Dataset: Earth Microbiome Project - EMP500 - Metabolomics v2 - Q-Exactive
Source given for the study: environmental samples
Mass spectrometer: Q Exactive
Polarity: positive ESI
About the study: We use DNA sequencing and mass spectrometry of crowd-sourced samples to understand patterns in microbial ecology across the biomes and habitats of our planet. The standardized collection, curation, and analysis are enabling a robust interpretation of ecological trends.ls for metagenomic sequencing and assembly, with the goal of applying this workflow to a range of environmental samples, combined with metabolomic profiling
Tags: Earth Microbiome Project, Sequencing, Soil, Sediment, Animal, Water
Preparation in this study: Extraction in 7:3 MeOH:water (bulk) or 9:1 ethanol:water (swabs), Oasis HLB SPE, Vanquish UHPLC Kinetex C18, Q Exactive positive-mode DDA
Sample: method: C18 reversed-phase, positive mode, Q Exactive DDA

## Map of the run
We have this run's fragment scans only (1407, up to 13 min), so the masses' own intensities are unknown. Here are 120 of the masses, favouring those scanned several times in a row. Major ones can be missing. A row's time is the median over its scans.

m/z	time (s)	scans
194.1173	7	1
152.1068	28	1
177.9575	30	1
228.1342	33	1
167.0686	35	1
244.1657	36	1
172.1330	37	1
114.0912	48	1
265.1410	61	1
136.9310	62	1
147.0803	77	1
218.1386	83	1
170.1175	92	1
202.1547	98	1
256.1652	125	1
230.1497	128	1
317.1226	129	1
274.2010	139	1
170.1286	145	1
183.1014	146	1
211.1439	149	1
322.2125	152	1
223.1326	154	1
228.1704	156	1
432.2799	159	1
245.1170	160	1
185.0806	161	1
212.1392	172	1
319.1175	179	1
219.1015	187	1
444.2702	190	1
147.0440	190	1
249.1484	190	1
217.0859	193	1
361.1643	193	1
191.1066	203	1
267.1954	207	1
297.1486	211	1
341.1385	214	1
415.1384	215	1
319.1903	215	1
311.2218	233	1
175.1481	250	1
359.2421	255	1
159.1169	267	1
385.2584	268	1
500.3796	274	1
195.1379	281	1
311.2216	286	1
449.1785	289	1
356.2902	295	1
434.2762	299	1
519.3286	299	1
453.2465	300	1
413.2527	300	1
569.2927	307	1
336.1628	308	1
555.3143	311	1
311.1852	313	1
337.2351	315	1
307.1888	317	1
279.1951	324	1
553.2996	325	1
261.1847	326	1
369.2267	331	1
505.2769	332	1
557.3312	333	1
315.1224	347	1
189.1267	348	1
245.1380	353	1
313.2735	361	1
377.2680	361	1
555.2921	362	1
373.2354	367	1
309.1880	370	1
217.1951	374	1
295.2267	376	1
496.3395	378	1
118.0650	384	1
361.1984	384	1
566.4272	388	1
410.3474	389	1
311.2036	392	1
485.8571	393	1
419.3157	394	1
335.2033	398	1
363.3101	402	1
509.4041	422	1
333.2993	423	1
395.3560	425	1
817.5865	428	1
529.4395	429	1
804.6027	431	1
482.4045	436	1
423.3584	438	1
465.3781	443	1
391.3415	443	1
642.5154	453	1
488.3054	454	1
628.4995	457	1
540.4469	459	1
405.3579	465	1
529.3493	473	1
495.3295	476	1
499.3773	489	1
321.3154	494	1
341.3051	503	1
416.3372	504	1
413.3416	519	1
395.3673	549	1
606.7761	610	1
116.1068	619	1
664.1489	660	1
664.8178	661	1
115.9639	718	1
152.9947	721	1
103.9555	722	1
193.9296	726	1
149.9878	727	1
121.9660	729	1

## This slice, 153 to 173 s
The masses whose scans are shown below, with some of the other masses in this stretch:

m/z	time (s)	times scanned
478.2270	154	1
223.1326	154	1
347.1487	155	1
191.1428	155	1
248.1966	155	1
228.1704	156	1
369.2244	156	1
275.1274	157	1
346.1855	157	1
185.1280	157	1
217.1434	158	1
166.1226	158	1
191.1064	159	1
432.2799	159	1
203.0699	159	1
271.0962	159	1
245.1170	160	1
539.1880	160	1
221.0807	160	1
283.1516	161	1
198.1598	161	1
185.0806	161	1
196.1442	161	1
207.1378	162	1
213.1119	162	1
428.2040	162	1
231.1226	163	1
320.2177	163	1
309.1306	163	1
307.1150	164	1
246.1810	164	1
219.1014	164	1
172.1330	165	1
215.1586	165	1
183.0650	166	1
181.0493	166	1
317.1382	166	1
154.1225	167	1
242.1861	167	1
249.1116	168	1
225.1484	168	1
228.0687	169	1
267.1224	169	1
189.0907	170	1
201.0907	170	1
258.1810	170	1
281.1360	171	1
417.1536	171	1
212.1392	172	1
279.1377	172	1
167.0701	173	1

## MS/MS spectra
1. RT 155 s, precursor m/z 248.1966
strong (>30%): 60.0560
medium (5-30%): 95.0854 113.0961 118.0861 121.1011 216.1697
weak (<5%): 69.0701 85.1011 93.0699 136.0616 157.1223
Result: Tentative composition C11H26N3O3+. This ion alone may not settle the call.
Fragment ions:
- 95.0854: C7H11+
- 113.0961: C7H13O+
- 118.0861: C5H12NO2+
- 121.1011: C9H13+
- 157.1223: C9H17O2+ loss of C2H9N3O
- 216.1697: C10H22N3O2+ loss of CH4O

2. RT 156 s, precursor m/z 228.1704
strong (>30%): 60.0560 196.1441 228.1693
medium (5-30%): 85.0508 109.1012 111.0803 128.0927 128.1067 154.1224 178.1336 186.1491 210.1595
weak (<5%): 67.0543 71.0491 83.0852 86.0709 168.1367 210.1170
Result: Ion C11H22N3O2+, likely [M+H]+ of C11H21N3O2; structure open.
Fragment ions:
- 67.0543: C5H7+
- 71.0491: C4H7O+
- 83.0852: C6H11+
- 86.0709: C3H8N3+
- 109.1012: C8H13+
- 111.0803: C7H11O+
- 128.1067: C7H14NO+
- 154.1224: C9H16NO+ loss of C2H6N2O
- 178.1336: C10H16N3+
- 186.1491: C10H20NO2+ loss of CH2N2
- 196.1441: C10H18N3O+ loss of CH4O
- 210.1595: C11H20N3O+ loss of H2O
- 228.1693: C11H22N3O2+ (precursor)

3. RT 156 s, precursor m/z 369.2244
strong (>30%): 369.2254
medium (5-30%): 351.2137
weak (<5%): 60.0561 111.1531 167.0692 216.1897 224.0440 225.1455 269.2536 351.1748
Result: Ion C18H34NaO6+, likely [M+Na]+ of C18H34O6; structure open.
Fragment ions:
- 167.0692: C9H11O3+
- 225.1455: C11H22NaO3+
- 351.2137: C18H32NaO5+ loss of H2O
- 369.2254: C18H34NaO6+ (precursor)
Structure candidates for C18H34O6 [M+Na]+, most likely first:
- Phloionic acid, O=C(O)CCCCCCCC(O)C(O)CCCCCCCC(=O)O, p=14%
- 13-(2,3-dihydroxycyclopentyl)-6,7-dihydroxytridecanoic acid, O=C(O)CCCCC(O)C(O)CCCCCCC1CCC(O)C1O, p=3%
- not listed, p=83%

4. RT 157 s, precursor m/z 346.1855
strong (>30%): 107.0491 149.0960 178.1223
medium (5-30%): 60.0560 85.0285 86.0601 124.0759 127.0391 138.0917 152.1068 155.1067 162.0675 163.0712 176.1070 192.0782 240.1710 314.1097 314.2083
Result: Ion formula C16H28NO7+; adduct and structure open.
Fragment ions:
- 85.0285: C4H5O2+
- 107.0491: C7H7O+
- 127.0391: C6H7O3+
- 149.0960: C10H13O+
- 152.1068: C9H14NO+
- 155.1067: C9H15O2+
- 162.0675: C10H10O2+•
- 176.1070: C11H14NO+
- 178.1223: C11H16NO+

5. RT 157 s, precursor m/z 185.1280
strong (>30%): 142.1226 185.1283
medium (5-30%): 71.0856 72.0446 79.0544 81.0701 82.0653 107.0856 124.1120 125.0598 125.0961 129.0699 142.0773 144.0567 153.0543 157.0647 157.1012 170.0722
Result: Ion C9H17N2O2+, likely [M+H]+ of C9H16N2O2; structure open.
Fragment ions:
- 71.0856: C5H11+
- 72.0446: C3H6NO+
- 79.0544: C6H7+
- 81.0701: C6H9+
- 82.0653: C5H8N+
- 107.0856: C8H11+ loss of CH6N2O2
- 124.1120: C8H14N+ loss of CH3NO2
- 125.0598: C7H9O2+ loss of C2H8N2
- 125.0961: C8H13O+ loss of CH4N2O
- 142.1226: C8H16NO+ loss of HNCO
- 185.1283: C9H17N2O2+ (precursor)

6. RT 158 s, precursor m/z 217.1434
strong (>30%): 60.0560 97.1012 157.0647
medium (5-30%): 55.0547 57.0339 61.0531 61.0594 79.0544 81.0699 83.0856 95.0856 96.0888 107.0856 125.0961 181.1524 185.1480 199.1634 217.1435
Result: A weak lead: MG 8:0;O, C11H22O5, [M+H-H2O]+.
Fragment ions:
- 55.0547: C4H7+
- 57.0339: C3H5O+
- 79.0544: C6H7+
- 81.0699: C6H9+
- 83.0856: C6H11+
- 95.0856: C7H11+
- 97.1012: C7H13+
- 107.0856: C8H11+
- 125.0961: C8H13O+ loss of C3H8O3
- 217.1435: C11H21O4+ (precursor)

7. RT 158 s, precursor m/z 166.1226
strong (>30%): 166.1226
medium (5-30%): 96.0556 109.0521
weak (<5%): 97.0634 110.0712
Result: Ion formula C10H16NO+; adduct and structure open.

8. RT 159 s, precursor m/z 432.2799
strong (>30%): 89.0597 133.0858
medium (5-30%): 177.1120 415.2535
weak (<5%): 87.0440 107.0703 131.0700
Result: [M+NH4]+ of C18H38O10, probably Nonaethylene glycol, OCCOCCOCCOCCOCCOCCOCCOCCOCCO. Class: Organooxygen compounds.
Fragment ions:
- 87.0440: C4H7O2+
- 89.0597: C4H9O2+
- 133.0858: C6H13O3+
- 177.1120: C8H17O4+
- 415.2535: C18H39O10+ loss of NH3
Structure candidates for C18H38O10 [M+NH4]+, most likely first:
- Nonaethylene glycol, OCCOCCOCCOCCOCCOCCOCCOCCOCCO, p=88%
- not listed, p=12%

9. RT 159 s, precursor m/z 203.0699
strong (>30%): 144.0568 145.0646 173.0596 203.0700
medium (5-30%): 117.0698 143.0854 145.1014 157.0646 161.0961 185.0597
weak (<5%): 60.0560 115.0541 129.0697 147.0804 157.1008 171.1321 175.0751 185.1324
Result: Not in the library, but it fragments like 2-Methoxy-1-naphthaldehyde (COc1ccc2ccccc2c1C=O) offset by +15.9949 = +O. So [M+H]+ of C12H10O3. Treat the relationship as a lead only.
Fragment ions:
- 115.0541: C9H7+ loss of C3H4O3
- 129.0697: C10H9+ loss of C2H2O3
- 144.0568: C10H8O+•
- 145.0646: C10H9O+ loss of C2H2O2
- 147.0804: C10H11O+ loss of C2O2
- 157.0646: C11H9O+ loss of CH2O2
- 173.0596: C11H9O2+ loss of CH2O
- 175.0751: C11H11O2+ loss of CO
- 185.0597: C12H9O2+ loss of H2O
- 203.0700: C12H11O3+ (precursor)

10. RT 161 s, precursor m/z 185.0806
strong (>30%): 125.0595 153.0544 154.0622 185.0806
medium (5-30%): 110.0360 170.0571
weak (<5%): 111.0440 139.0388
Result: Neutral formula C9H12O4 ([M+H]+); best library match 3,4,5-Trimethoxyphenol, SMILES COc1cc(O)cc(OC)c1OC.
Fragment ions:
- 111.0440: C6H7O2+ loss of C3H6O2
- 125.0595: C7H9O2+ loss of C2H4O2
- 139.0388: C7H7O3+ loss of C2H6O
- 153.0544: C8H9O3+ loss of CH4O
- 154.0622: C8H10O3+•
- 185.0806: C9H13O4+ (precursor)

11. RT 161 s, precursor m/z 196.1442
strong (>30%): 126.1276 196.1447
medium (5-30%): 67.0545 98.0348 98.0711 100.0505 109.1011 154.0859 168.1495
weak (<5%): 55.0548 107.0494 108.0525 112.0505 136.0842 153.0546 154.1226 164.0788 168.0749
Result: Ion C10H18N3O+, likely [M+H]+ of C10H17N3O; structure open.
Fragment ions:
- 67.0545: C5H7+
- 98.0348: C3H4N3O+ loss of C7H14
- 98.0711: C4H8N3+ loss of C6H10O
- 100.0505: C3H6N3O+ loss of C7H12
- 109.1011: C8H13+ loss of C2H5N3O
- 112.0505: C4H6N3O+ loss of C6H12
- 126.1276: C8H16N+ loss of C2H2N2O
- 154.1226: C9H16NO+ loss of CH2N2
- 168.1495: C9H18N3+ loss of CO
- 196.1447: C10H18N3O+ (precursor)

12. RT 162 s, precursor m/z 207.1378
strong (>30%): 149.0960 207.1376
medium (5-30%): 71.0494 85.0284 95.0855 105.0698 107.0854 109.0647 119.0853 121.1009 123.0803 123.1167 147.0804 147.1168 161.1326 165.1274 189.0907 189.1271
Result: Ion formula C13H19O2+; adduct and structure open.
Fragment ions:
- 71.0494: C4H7O+
- 85.0284: C4H5O2+
- 95.0855: C7H11+
- 105.0698: C8H9+
- 107.0854: C8H11+
- 109.0647: C7H9O+ loss of C6H10O
- 119.0853: C9H11+ loss of C4H8O2
- 121.1009: C9H13+ loss of C4H6O2
- 123.0803: C8H11O+ loss of C5H8O
- 123.1167: C9H15+ loss of C4H4O2
- 147.0804: C10H11O+ loss of C3H8O
- 147.1168: C11H15+ loss of C2H4O2
- 149.0960: C10H13O+ loss of C3H6O
- 161.1326: C12H17+ loss of CH2O2
- 165.1274: C11H17O+ loss of C2H2O
- 189.1271: C13H17O+ loss of H2O
- 207.1376: C13H19O2+ (precursor)

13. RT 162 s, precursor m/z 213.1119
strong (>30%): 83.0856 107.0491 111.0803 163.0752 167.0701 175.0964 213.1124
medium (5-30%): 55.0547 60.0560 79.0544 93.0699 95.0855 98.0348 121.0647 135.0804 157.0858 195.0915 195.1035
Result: Ion formula C11H17O4+; adduct and structure open.
Fragment ions:
- 55.0547: C4H7+
- 79.0544: C6H7+
- 83.0856: C6H11+
- 93.0699: C7H9+
- 95.0855: C7H11+
- 107.0491: C7H7O+
- 111.0803: C7H11O+
- 121.0647: C8H9O+ loss of C3H8O3
- 135.0804: C9H11O+ loss of C2H6O3
- 157.0858: C8H13O3+ loss of C3H4O
- 163.0752: C10H11O2+
- 167.0701: C9H11O3+ loss of C2H6O
- 175.0964: C8H15O4+ loss of C3H2
- 213.1124: C11H17O4+ (precursor)

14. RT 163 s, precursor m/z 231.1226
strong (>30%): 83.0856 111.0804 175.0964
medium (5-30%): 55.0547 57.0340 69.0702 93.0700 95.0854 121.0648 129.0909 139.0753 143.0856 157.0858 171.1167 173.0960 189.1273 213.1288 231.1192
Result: Ion formula C11H19O5+; adduct and structure open.
Fragment ions:
- 55.0547: C4H7+
- 57.0340: C3H5O+
- 69.0702: C5H9+
- 83.0856: C6H11+
- 93.0700: C7H9+
- 95.0854: C7H11+
- 111.0804: C7H11O+
- 121.0648: C8H9O+
- 129.0909: C7H13O2+
- 139.0753: C8H11O2+ loss of C3H8O3
- 157.0858: C8H13O3+ loss of C3H6O2
- 175.0964: C8H15O4+ loss of C3H4O
Structure candidates for C11H18O5 [M+H]+, most likely first:
- 8-(oxiran-2-ylmethoxy)-8-oxooctanoic acid, O=C(O)CCCCCCC(=O)OCC1CO1, p=20%
- not listed, p=80%

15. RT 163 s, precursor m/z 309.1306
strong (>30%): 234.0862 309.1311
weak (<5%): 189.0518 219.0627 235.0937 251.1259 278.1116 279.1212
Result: Ion C14H22NaO6+, likely [M+Na]+ of C14H22O6; structure open. Class: Benzene and substituted derivatives.
Fragment ions:
- 219.0627: C10H12NaO4+ loss of C4H10O2
- 234.0862: C11H15NaO4+•
- 279.1212: C13H20NaO5+ loss of CH2O
- 309.1311: C14H22NaO6+ (precursor)
Structure candidates for C14H22O6 [M+Na]+, most likely first:
- COc1cc(CCCO)cc(OC)c1OC(CO)CO, p=48%
- not listed, p=52%

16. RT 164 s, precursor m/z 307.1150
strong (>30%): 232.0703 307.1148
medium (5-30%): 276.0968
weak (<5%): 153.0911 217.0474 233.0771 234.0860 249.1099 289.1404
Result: Ion C14H20NaO6+, likely [M+Na]+ of C14H20O6; structure open.
Fragment ions:
- 232.0703: C11H13NaO4+•
- 249.1099: C12H18NaO4+ loss of C2H2O2
- 307.1148: C14H20NaO6+ (precursor)
Structure candidates for C14H20O6 [M+Na]+, most likely first:
- COc1cc(C=CCO)cc(OC)c1OC(CO)CO, p=48%
- not listed, p=52%

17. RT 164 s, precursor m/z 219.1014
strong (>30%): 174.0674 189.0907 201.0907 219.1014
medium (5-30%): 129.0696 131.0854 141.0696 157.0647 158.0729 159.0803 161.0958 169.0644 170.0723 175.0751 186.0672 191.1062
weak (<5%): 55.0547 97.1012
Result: Ion formula C13H15O3+; adduct and structure open. May be an in-source fragment.
Fragment ions:
- 55.0547: C4H7+
- 129.0696: C10H9+ loss of C3H6O3
- 131.0854: C10H11+ loss of C3H4O3
- 141.0696: C11H9+ loss of C2H6O3
- 157.0647: C11H9O+ loss of C2H6O2
- 159.0803: C11H11O+ loss of C2H4O2
- 161.0958: C11H13O+ loss of C2H2O2
- 169.0644: C12H9O+
- 174.0674: C11H10O2+•
- 175.0751: C11H11O2+ loss of C2H4O
- 186.0672: C12H10O2+•
- 189.0907: C12H13O2+ loss of CH2O
- 191.1062: C12H15O2+ loss of CO
- 201.0907: C13H13O2+ loss of H2O
- 219.1014: C13H15O3+ (precursor)

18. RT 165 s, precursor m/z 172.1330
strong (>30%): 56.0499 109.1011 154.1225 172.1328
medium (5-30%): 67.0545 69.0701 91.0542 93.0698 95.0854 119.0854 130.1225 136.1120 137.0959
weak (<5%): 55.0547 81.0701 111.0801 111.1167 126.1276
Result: Ion formula C9H18NO2+; adduct and structure open.
Fragment ions:
- 56.0499: C3H6N+
- 67.0545: C5H7+
- 69.0701: C5H9+
- 91.0542: C7H7+
- 93.0698: C7H9+
- 95.0854: C7H11+ loss of C2H7NO2
- 109.1011: C8H13+ loss of CH5NO2
- 119.0854: C9H11+ loss of 2 H2O + NH3
- 130.1225: C7H16NO+ loss of C2H2O
- 136.1120: C9H14N+ loss of 2 H2O
- 137.0959: C9H13O+ loss of H2O + NH3
- 154.1225: C9H16NO+ loss of H2O
- 172.1328: C9H18NO2+ (precursor)

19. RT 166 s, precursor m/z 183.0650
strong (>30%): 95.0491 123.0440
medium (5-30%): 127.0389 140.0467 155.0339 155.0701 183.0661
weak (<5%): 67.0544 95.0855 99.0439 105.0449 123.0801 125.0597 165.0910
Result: C9H10O4, seen as [M+H]+. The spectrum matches Syringaldehyde, COc1cc(C=O)cc(OC)c1O (MSI level 2).
Fragment ions:
- 67.0544: C5H7+
- 95.0491: C6H7O+ loss of C3H4O3
- 123.0440: C7H7O2+ loss of C2H4O2
- 140.0467: C7H8O3+•
- 155.0701: C8H11O3+ loss of CO
- 183.0661: C9H11O4+ (precursor)

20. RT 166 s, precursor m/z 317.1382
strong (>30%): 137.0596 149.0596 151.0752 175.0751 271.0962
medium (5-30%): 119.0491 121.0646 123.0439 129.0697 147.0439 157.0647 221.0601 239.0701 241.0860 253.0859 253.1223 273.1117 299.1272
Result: Ion C18H21O5+, likely [M+H]+ of C18H20O5; structure open.
Fragment ions:
- 119.0491: C8H7O+
- 121.0646: C8H9O+
- 123.0439: C7H7O2+
- 129.0697: C10H9+
- 137.0596: C8H9O2+
- 147.0439: C9H7O2+
- 149.0596: C9H9O2+
- 151.0752: C9H11O2+
- 157.0647: C11H9O+
- 175.0751: C11H11O2+
- 221.0601: C15H9O2+
- 239.0701: C15H11O3+
- 241.0860: C15H13O3+ loss of C3H8O2
- 253.0859: C16H13O3+
- 253.1223: C17H17O2+ loss of CH2O2 + H2O
- 271.0962: C16H15O4+ loss of C2H6O
- 273.1117: C16H17O4+ loss of C2H4O
- 299.1272: C18H19O4+ loss of H2O

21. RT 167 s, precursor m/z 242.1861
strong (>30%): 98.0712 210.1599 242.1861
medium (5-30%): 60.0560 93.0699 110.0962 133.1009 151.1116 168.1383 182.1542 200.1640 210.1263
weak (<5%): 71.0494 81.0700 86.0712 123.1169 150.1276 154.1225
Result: Tentative composition C12H24N3O2+. This ion alone may not settle the call.
Fragment ions:
- 71.0494: C4H7O+
- 81.0700: C6H9+
- 86.0712: C3H8N3+
- 93.0699: C7H9+
- 98.0712: C4H8N3+
- 110.0962: C7H12N+
- 133.1009: C10H13+
- 150.1276: C10H16N+ loss of C2H8N2O2
- 151.1116: C10H15O+ loss of C2H9N3O
- 154.1225: C9H16NO+ loss of C3H8N2O
- 168.1383: C10H18NO+ loss of C2H6N2O
- 182.1542: C11H20NO+ loss of CH4N2O
- 200.1640: C11H22NO2+ loss of CH2N2
- 210.1599: C11H20N3O+ loss of CH4O
- 242.1861: C12H24N3O2+ (precursor)

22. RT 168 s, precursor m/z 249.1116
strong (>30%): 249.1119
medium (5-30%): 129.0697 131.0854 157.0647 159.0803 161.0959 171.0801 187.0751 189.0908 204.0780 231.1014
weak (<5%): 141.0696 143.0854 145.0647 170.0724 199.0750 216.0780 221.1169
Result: Ion formula C14H17O4+; adduct and structure open.
Fragment ions:
- 129.0697: C10H9+
- 131.0854: C10H11+
- 141.0696: C11H9+
- 143.0854: C11H11+
- 145.0647: C10H9O+
- 157.0647: C11H9O+ loss of C3H8O3
- 159.0803: C11H11O+ loss of C3H6O3
- 161.0959: C11H13O+ loss of C3H4O3
- 170.0724: C12H10O+•
- 171.0801: C12H11O+ loss of C2H6O3
- 187.0751: C12H11O2+ loss of C2H6O2
- 189.0908: C12H13O2+ loss of C2H4O2
- 199.0750: C13H11O2+
- 204.0780: C12H12O3+•
- 216.0780: C13H12O3+•
- 221.1169: C13H17O3+ loss of CO
- 231.1014: C14H15O3+ loss of H2O
- 249.1119: C14H17O4+ (precursor)

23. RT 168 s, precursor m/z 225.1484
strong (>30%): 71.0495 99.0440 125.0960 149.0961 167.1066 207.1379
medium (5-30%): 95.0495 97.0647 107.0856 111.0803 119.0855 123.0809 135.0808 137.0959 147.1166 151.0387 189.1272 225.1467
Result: Ion C13H21O3+, likely [M+H]+ of C13H20O3; structure open.
Fragment ions:
- 71.0495: C4H7O+
- 95.0495: C6H7O+
- 97.0647: C6H9O+
- 99.0440: C5H7O2+
- 107.0856: C8H11+
- 111.0803: C7H11O+
- 119.0855: C9H11+
- 123.0809: C8H11O+
- 125.0960: C8H13O+
- 135.0808: C9H11O+ loss of C4H10O2
- 137.0959: C9H13O+ loss of C4H8O2
- 147.1166: C11H15+ loss of C2H6O3
- 149.0961: C10H13O+ loss of C3H8O2
- 167.1066: C10H15O2+ loss of C3H6O
- 189.1272: C13H17O+ loss of 2 H2O
- 207.1379: C13H19O2+ loss of H2O
- 225.1467: C13H21O3+ (precursor)

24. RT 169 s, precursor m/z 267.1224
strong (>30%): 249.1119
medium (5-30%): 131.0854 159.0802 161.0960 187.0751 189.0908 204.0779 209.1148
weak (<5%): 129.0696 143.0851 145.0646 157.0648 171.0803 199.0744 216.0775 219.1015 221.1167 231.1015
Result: Ion C14H19O5+, likely [M+H]+ of C14H18O5; structure open.
Fragment ions:
- 129.0696: C10H9+
- 131.0854: C10H11+
- 159.0802: C11H11O+
- 161.0960: C11H13O+
- 187.0751: C12H11O2+
- 189.0908: C12H13O2+ loss of C2H6O3
- 231.1015: C14H15O3+ loss of 2 H2O
- 249.1119: C14H17O4+ loss of H2O

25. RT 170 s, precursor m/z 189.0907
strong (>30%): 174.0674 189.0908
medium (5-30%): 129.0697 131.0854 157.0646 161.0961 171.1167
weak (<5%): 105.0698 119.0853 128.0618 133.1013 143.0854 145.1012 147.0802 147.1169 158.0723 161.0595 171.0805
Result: Ion formula C12H13O2+; adduct and structure open.
Fragment ions:
- 105.0698: C8H9+ loss of C4H4O2
- 119.0853: C9H11+ loss of C3H2O2
- 129.0697: C10H9+ loss of C2H4O2
- 131.0854: C10H11+ loss of C2H2O2
- 133.1013: C10H13+ loss of C2O2
- 143.0854: C11H11+ loss of CH2O2
- 145.1012: C11H13+ loss of CO2
- 147.0802: C10H11O+ loss of C2H2O
- 157.0646: C11H9O+ loss of CH4O
- 158.0723: C11H10O+•
- 161.0595: C10H9O2+ loss of C2H4
- 161.0961: C11H13O+ loss of CO
- 171.0805: C12H11O+ loss of H2O
- 174.0674: C11H10O2+•
- 189.0908: C12H13O2+ (precursor)

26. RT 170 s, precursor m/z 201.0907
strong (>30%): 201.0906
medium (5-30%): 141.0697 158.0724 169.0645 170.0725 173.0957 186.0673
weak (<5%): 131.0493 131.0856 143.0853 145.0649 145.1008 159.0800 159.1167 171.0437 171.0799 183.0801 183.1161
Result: Ion formula C13H13O2+; adduct and structure open.
Fragment ions:
- 131.0493: C9H7O+ loss of C4H6O
- 131.0856: C10H11+ loss of C3H2O2
- 141.0697: C11H9+ loss of C2H4O2
- 143.0853: C11H11+ loss of C2H2O2
- 145.0649: C10H9O+ loss of C3H4O
- 145.1008: C11H13+ loss of C2O2
- 158.0724: C11H10O+•
- 159.0800: C11H11O+ loss of C2H2O
- 169.0645: C12H9O+ loss of CH4O
- 170.0725: C12H10O+•
- 171.0437: C11H7O2+ loss of C2H6
- 171.0799: C12H11O+ loss of CH2O
- 173.0957: C12H13O+ loss of CO
- 183.0801: C13H11O+ loss of H2O
- 186.0673: C12H10O2+•
- 201.0906: C13H13O2+ (precursor)

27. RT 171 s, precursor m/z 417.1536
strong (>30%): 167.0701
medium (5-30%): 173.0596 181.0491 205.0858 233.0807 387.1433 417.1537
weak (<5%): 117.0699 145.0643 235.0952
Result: Ion formula C22H25O8+; adduct and structure open.
Fragment ions:
- 167.0701: C9H11O3+
- 173.0596: C11H9O2+
- 181.0491: C9H9O4+
- 205.0858: C12H13O3+
- 233.0807: C13H13O4+
- 387.1433: C21H23O7+ loss of CH2O
- 417.1537: C22H25O8+ (precursor)
Structure candidates for C22H26O9 [M+H-H2O]+, most likely first:
- Ciwujiatone, COc1cc(C(=O)C2COC(c3cc(OC)c(O)c(OC)c3)C2CO)cc(OC)c1O, p=18%
- not listed, p=82%

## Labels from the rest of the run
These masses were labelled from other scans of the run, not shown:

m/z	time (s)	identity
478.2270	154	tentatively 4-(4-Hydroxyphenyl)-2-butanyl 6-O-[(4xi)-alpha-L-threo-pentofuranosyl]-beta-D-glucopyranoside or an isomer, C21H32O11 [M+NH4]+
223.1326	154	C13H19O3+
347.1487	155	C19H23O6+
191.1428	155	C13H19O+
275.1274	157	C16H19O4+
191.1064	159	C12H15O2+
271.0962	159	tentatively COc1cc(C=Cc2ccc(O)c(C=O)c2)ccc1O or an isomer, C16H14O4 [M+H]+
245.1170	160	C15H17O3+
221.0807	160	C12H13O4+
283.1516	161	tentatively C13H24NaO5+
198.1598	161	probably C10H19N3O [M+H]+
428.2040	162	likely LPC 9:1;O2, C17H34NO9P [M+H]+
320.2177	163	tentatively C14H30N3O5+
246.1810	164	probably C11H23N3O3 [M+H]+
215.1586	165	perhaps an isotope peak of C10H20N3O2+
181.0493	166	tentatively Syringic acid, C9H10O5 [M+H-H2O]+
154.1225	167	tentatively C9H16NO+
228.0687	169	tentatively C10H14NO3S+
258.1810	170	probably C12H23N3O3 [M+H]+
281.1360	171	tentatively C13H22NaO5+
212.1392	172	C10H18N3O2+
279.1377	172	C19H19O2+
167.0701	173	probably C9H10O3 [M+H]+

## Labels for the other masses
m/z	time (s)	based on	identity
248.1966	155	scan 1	tentatively C11H26N3O3+
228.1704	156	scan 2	probably C11H21N3O2 [M+H]+
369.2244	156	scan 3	probably C18H34O6 [M+Na]+
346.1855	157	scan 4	C16H28NO7+
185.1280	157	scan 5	probably C9H16N2O2 [M+H]+
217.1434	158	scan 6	tentatively MG 8:0;O, C11H22O5 [M+H-H2O]+
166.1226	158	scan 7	probably C10H16NO+
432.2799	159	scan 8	likely Nonaethylene glycol, C18H38O10 [M+NH4]+, usually a lab contaminant
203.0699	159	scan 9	probably C12H10O3 [M+H]+
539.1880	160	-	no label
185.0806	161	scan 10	putatively 3,4,5-Trimethoxyphenol, C9H12O4 [M+H]+
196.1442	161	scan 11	probably C10H17N3O [M+H]+
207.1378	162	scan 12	C13H19O2+
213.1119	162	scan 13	C11H17O4+
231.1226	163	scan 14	C11H19O5+
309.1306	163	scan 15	probably C14H22O6 [M+Na]+
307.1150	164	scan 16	probably C14H20O6 [M+Na]+
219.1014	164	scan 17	C13H15O3+
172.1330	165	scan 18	C9H18NO2+
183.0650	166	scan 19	putatively Syringaldehyde, C9H10O4 [M+H]+
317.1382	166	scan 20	probably C18H20O5 [M+H]+
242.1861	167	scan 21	tentatively C12H24N3O2+
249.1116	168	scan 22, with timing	probably [M+H-H2O]+ of the molecule that gives 267.1224 (C14H18O5)
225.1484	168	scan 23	probably C13H20O3 [M+H]+
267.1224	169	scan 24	probably C14H18O5 [M+H]+
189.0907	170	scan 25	C12H13O2+
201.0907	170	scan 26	C13H13O2+
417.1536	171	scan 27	C22H25O8+

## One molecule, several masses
- At 169 s, 2 masses probably come from one molecule, C14H18O5: 267.1224 [M+H]+ and 249.1116 [M+H-H2O]+.